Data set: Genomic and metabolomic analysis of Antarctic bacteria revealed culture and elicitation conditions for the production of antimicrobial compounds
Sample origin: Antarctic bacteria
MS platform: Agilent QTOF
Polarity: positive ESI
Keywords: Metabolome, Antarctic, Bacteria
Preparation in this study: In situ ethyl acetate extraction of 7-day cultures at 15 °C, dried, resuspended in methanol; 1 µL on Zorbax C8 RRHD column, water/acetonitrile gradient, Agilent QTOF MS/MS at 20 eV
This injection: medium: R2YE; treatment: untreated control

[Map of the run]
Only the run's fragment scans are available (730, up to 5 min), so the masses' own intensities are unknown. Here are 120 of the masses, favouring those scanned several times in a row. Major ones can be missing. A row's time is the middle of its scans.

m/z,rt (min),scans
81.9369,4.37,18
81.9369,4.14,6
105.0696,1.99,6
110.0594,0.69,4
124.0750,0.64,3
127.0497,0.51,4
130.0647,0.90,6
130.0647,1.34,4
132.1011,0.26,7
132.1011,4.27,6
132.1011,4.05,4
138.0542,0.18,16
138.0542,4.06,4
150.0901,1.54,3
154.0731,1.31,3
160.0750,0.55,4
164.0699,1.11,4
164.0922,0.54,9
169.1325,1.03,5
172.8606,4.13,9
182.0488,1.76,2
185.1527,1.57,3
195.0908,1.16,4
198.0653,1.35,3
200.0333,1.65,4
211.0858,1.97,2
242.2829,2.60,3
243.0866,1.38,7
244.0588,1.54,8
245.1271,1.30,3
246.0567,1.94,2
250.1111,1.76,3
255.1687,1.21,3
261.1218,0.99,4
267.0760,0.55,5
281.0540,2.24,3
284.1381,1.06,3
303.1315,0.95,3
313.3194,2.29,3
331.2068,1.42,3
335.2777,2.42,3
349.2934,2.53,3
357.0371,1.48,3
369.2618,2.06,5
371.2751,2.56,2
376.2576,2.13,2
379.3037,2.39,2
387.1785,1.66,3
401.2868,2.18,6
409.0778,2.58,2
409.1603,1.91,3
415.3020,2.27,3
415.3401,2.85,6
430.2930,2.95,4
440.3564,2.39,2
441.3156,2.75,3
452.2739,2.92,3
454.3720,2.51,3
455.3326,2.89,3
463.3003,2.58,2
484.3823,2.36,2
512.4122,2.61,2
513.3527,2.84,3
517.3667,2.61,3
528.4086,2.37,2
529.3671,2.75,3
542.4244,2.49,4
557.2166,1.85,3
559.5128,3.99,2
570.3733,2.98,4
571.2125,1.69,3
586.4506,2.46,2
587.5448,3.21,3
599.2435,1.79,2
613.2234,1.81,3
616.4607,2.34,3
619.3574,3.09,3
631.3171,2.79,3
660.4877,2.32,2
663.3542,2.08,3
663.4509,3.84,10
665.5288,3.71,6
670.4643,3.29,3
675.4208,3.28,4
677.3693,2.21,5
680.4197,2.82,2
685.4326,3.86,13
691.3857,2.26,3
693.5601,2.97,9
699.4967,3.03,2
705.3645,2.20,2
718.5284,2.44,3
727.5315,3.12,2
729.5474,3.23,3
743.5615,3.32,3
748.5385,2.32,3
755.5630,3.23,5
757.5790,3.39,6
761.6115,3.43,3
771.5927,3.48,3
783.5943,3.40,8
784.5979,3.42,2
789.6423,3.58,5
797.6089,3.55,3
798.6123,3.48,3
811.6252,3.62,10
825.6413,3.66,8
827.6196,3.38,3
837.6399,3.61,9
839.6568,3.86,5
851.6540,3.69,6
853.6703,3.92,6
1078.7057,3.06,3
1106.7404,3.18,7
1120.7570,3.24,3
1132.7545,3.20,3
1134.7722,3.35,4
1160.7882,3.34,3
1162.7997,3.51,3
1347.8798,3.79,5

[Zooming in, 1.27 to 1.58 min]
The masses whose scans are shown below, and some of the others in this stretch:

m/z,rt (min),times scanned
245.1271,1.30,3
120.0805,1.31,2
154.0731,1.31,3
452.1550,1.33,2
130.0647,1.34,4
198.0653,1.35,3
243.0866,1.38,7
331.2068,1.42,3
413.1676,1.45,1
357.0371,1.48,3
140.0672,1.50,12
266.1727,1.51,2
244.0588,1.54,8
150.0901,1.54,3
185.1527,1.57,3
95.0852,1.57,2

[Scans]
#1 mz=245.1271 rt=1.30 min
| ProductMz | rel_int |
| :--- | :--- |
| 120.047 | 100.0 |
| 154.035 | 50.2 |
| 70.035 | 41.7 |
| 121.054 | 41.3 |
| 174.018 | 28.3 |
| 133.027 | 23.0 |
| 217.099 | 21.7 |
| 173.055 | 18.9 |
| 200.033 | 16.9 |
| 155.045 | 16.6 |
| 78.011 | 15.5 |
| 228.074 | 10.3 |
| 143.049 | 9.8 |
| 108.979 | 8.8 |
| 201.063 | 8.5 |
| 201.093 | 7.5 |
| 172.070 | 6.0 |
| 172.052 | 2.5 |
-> Tentative composition C14H17N2O2+. A better scan would help confirm this. Much of the strong signal is not assigned to this ion.

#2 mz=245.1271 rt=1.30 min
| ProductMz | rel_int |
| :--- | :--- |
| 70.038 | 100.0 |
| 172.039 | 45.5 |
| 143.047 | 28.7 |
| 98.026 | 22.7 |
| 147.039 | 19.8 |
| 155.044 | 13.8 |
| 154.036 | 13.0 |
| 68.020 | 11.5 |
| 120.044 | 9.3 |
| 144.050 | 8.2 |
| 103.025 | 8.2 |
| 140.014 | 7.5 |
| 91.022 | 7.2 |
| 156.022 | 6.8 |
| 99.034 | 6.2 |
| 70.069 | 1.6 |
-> Tentative composition C14H17N2O2+. A better scan would help confirm this. Much of the strong signal is not assigned to this ion.

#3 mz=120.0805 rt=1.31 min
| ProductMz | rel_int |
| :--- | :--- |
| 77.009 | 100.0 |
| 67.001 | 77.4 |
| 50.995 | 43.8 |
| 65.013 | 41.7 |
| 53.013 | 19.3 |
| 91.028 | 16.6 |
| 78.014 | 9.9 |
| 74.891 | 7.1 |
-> Tentative composition C8H10N+. A better scan would help confirm this. Much of the strong signal is not assigned to this ion.

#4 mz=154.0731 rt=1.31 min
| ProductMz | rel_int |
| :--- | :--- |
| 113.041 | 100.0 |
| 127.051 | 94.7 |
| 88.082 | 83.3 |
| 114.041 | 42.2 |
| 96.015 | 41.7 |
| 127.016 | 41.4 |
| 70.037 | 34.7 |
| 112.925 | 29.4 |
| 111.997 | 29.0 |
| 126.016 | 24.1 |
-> Tentative composition C5H8N5O+. A better scan would help confirm this.

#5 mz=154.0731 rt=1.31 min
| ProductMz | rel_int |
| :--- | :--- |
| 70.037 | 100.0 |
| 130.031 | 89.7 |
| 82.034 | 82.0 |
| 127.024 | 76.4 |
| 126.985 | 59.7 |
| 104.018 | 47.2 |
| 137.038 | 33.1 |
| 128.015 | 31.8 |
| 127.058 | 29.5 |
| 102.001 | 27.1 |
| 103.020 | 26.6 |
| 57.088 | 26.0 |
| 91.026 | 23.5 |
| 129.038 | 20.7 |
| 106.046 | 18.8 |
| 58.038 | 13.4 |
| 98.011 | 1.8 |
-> Tentative composition C5H8N5O+. A better scan would help confirm this. Much of the strong signal is not assigned to this ion.

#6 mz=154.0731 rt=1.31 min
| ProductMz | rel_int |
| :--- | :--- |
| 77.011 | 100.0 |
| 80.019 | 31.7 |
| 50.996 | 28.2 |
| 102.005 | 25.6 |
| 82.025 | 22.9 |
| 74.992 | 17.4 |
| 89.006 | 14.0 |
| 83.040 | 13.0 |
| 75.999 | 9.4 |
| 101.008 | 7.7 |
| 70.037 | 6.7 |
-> Tentative composition C5H8N5O+. A better scan would help confirm this. Much of the strong signal is not assigned to this ion.

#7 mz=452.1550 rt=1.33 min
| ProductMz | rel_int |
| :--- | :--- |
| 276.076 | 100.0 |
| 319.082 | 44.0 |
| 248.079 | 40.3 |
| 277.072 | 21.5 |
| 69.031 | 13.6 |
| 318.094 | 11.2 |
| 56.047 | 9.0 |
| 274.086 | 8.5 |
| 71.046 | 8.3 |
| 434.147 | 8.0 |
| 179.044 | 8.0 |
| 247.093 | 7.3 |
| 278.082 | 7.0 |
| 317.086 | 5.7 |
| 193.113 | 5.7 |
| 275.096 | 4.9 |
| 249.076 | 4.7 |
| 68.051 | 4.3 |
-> Unassigned.

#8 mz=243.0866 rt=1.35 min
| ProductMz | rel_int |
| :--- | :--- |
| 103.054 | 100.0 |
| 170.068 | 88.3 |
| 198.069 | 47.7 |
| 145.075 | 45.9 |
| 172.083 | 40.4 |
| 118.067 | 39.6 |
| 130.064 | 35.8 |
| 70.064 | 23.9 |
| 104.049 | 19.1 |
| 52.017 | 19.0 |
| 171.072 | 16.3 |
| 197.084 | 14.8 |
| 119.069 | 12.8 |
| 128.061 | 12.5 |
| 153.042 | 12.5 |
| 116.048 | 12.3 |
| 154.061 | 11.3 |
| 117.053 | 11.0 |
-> [M+H]+ of C12H10N4O2; best candidate, uncertain: lumichrome, Cc1cc2nc3[nH]c(=O)[nH]c(=O)c3nc2cc1C.

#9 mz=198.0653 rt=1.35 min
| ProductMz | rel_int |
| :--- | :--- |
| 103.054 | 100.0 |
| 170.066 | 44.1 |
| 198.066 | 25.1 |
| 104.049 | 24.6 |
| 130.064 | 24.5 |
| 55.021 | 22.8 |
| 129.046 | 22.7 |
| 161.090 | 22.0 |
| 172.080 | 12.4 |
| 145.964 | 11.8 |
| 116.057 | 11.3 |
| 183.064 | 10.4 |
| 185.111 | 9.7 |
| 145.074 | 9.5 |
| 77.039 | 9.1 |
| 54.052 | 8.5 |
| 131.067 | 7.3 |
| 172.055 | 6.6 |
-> Tentative composition C11H8N3O+. Possibly formed in the source. Estimated probability 0.85.
Assigned peaks:
  198.066 C11H8N3O+ precursor
  130.064 C9H8N+ (loss of C2N2O)
  129.046 C8H5N2+ (loss of C3H3NO)
  104.049 C7H6N+ (loss of C4H2N2O)
  103.054 C8H7+ (loss of C3HN3O)
  77.039 C6H5+

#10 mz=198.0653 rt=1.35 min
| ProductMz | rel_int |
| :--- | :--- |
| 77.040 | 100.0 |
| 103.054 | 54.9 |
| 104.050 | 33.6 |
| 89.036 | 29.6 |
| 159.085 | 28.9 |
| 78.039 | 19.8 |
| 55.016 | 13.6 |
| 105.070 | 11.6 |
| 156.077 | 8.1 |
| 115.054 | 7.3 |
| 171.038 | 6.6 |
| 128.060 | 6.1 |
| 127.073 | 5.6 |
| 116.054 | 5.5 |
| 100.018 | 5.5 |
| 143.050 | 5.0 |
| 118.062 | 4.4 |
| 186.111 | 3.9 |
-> Tentative composition C11H8N3O+. Possibly formed in the source. Estimated probability 0.63.
Assigned peaks:
  115.054 C9H7+ (loss of C2HN3O)
  104.050 C7H6N+ (loss of C4H2N2O)
  103.054 C8H7+ (loss of C3HN3O)
  77.040 C6H5+

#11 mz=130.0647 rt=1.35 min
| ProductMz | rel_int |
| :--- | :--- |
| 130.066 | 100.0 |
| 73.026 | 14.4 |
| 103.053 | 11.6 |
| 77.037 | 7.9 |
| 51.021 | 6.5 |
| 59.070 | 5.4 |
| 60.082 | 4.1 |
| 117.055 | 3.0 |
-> Tentative composition C9H8N+.

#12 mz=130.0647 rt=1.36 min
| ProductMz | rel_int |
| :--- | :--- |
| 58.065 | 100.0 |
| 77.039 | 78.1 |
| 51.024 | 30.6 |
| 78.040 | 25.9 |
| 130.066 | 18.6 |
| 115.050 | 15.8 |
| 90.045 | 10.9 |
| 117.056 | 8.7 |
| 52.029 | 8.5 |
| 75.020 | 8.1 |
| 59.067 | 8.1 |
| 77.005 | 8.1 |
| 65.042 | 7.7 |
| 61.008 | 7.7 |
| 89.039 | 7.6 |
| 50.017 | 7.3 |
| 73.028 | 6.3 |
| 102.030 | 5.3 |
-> The ion is C9H8N+.

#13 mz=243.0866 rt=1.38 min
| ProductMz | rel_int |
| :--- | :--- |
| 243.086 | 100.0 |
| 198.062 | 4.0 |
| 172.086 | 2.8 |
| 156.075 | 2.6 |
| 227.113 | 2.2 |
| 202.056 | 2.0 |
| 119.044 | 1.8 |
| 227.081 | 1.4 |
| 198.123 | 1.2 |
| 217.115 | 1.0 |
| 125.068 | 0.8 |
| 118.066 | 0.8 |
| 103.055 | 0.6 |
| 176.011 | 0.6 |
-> Likely formula C12H10N4O2 ([M+H]+, ion C12H11N4O2+).

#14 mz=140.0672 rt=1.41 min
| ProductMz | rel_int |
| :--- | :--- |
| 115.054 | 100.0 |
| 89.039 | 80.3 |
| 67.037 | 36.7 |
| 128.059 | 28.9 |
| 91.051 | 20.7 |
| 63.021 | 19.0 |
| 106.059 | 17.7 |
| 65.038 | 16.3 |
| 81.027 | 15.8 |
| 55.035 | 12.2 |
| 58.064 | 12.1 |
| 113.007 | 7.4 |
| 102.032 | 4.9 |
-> Tentative composition C5H11NNaO2+. A better scan would help confirm this. Much of the strong signal is not assigned to this ion.

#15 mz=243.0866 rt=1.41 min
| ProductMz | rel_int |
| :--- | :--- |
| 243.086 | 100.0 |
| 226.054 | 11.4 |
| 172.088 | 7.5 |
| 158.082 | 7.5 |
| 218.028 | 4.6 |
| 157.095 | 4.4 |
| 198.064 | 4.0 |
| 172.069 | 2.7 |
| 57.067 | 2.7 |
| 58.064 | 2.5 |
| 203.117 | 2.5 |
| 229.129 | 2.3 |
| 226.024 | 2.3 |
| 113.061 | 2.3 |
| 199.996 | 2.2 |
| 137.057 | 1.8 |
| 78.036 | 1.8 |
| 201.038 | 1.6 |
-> The ion is C12H11N4O2+. A better scan would help confirm this.

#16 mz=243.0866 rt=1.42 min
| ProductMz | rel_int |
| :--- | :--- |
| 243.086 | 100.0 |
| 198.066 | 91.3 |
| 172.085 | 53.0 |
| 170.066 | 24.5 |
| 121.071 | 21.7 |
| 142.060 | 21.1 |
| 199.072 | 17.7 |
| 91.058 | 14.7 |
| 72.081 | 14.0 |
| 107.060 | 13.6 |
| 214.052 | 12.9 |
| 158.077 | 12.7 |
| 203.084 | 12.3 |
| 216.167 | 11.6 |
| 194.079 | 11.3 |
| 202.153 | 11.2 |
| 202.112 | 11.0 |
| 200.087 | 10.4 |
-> [M+H]+ of C12H10N4O2; best candidate, uncertain: lumichrome, Cc1cc2nc3[nH]c(=O)[nH]c(=O)c3nc2cc1C.

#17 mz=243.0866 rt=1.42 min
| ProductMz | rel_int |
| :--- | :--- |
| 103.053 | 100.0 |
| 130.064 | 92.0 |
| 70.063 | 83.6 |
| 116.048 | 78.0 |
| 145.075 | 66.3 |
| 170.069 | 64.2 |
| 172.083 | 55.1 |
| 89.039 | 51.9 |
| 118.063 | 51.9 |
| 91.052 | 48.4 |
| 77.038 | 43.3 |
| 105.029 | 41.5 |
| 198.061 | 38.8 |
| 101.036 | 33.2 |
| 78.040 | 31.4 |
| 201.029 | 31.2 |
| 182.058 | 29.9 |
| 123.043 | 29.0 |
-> [M+H]+ of C12H10N4O2; best candidate, uncertain: lumichrome, Cc1cc2nc3[nH]c(=O)[nH]c(=O)c3nc2cc1C. Estimated probability 0.58.
Possible structures for C12H10N4O2 [M+H]+ (probability):
  lumichrome, Cc1cc2nc3[nH]c(=O)[nH]c(=O)c3nc2cc1C: 58%
  none of these: 42%
Assigned peaks:
  170.069 C10H8N3+ (loss of C2H3NO2)
  145.075 C9H9N2+ (loss of C3H2N2O2)
  130.064 C9H8N+
  123.043 C7H7O2+
  116.048 C8H6N+
  103.053 C8H7+
  101.036 C3H5N2O2+
  89.039 C7H5+
  77.038 C6H5+

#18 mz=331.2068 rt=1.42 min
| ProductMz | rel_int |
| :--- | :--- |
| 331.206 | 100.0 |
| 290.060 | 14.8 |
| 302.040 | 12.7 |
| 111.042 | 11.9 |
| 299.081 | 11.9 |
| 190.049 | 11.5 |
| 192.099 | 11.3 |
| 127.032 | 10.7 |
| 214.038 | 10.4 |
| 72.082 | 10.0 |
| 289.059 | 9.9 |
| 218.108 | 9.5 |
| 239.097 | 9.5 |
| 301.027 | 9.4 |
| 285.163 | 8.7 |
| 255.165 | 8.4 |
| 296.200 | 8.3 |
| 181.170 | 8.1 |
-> Losses from the precursor: C2H6O to 285.163.

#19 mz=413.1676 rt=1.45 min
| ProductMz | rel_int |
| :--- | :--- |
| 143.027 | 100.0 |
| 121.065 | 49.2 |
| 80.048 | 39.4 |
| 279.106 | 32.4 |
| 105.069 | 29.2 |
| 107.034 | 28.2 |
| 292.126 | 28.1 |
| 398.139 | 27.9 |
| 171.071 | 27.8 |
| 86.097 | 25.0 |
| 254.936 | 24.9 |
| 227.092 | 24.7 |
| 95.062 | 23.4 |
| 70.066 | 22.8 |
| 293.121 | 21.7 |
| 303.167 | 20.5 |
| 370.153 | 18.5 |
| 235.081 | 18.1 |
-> Candidate ion formulas, none certain: C20H24F3N2O4+, score 0.88. Top candidate: [M+H]+ of C20H23F3N2O4. Assuming C20H24F3N2O4+: fragments: 171.071 C8H9F2N2+, 107.034 C3H7O4+, 95.062 C2H8FN2O+, 86.097 C5H12N+, 80.048 C5H6N+, 70.066 C4H8N+.

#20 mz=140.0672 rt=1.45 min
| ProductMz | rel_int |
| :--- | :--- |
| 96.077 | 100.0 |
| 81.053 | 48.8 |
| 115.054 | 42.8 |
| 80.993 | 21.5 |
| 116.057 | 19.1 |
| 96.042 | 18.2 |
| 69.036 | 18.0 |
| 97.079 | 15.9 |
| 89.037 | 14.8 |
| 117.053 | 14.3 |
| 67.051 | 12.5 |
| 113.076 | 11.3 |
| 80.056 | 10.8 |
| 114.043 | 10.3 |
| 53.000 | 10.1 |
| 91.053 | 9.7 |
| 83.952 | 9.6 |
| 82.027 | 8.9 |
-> Tentative composition C5H11NNaO2+. A better scan would help confirm this. Estimated probability 0.85.
Assigned peaks:
  96.077 C4H11NNa+ (loss of CO2)
  96.042 C3H7NNaO+ (loss of C2H4O)
  53.000 CH2NaO+ (loss of C4H9NO)

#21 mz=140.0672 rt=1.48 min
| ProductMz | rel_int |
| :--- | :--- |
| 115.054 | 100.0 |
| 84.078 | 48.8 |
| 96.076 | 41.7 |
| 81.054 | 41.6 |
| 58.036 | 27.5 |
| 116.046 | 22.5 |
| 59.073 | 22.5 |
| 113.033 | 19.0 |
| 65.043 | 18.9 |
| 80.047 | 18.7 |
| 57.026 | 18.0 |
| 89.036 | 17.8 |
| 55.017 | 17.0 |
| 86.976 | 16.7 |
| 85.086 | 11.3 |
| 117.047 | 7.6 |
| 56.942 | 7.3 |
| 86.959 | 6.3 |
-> Tentative composition C5H11NNaO2+. A better scan would help confirm this. Much of the strong signal is not assigned to this ion.

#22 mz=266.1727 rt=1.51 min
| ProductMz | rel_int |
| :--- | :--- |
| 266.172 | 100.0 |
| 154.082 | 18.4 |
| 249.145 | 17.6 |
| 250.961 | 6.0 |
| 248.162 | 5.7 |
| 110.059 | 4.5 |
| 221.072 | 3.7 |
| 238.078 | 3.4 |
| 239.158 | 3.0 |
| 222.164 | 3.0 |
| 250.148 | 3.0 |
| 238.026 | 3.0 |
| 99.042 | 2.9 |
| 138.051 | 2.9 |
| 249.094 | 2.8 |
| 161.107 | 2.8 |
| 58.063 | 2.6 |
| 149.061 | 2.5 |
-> Tentative composition C15H24NO3+. A better scan would help confirm this.

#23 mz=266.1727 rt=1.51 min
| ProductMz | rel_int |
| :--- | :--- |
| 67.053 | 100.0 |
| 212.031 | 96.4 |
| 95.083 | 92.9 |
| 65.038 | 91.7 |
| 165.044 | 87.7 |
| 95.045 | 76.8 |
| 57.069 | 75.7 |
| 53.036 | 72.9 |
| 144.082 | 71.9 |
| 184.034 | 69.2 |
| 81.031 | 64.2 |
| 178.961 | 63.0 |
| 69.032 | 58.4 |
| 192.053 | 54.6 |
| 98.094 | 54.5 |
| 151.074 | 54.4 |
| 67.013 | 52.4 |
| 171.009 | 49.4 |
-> Tentative composition C15H24NO3+. A better scan would help confirm this. Much of the strong signal is not assigned to this ion.

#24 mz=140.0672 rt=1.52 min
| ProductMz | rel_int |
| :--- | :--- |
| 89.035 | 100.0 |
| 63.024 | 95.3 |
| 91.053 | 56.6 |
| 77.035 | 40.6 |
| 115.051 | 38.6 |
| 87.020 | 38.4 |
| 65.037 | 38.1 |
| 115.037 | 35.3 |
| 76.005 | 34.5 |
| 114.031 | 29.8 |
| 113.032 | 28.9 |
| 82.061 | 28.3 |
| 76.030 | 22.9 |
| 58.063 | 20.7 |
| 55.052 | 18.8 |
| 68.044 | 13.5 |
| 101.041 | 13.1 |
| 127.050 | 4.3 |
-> Tentative composition C5H11NNaO2+. This ion alone may not settle the call. Much of the strong signal is not assigned to this ion.

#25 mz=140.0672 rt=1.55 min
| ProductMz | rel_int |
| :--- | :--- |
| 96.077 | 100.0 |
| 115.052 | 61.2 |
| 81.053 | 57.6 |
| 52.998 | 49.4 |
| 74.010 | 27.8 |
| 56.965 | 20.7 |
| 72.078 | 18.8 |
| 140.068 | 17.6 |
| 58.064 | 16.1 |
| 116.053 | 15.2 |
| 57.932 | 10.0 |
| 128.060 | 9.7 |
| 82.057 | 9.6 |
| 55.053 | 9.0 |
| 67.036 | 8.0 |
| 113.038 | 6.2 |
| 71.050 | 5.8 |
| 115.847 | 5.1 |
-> Tentative composition C5H11NNaO2+. A better scan would help confirm this.

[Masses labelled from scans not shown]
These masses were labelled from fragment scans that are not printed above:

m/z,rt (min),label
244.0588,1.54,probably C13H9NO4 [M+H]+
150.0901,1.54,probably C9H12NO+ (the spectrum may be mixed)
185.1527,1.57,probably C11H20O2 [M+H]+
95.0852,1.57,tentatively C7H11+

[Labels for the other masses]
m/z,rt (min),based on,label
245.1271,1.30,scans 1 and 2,tentatively C14H17N2O2+ (the spectrum may be mixed)
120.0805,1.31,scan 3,tentatively C8H10N+ (the spectrum may be mixed)
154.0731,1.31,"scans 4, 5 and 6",tentatively C5H8N5O+
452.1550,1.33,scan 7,no label
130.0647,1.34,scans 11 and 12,tentatively C9H8N+
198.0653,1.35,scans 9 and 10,tentatively C11H8N3O+
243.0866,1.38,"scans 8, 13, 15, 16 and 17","tentatively lumichrome, C12H10N4O2 [M+H]+"
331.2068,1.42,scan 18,no label
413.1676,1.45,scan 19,no label
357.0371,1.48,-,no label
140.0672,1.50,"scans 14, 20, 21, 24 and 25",tentatively C5H11NNaO2+ (the spectrum may be mixed)
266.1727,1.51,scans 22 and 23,tentatively C15H24NO3+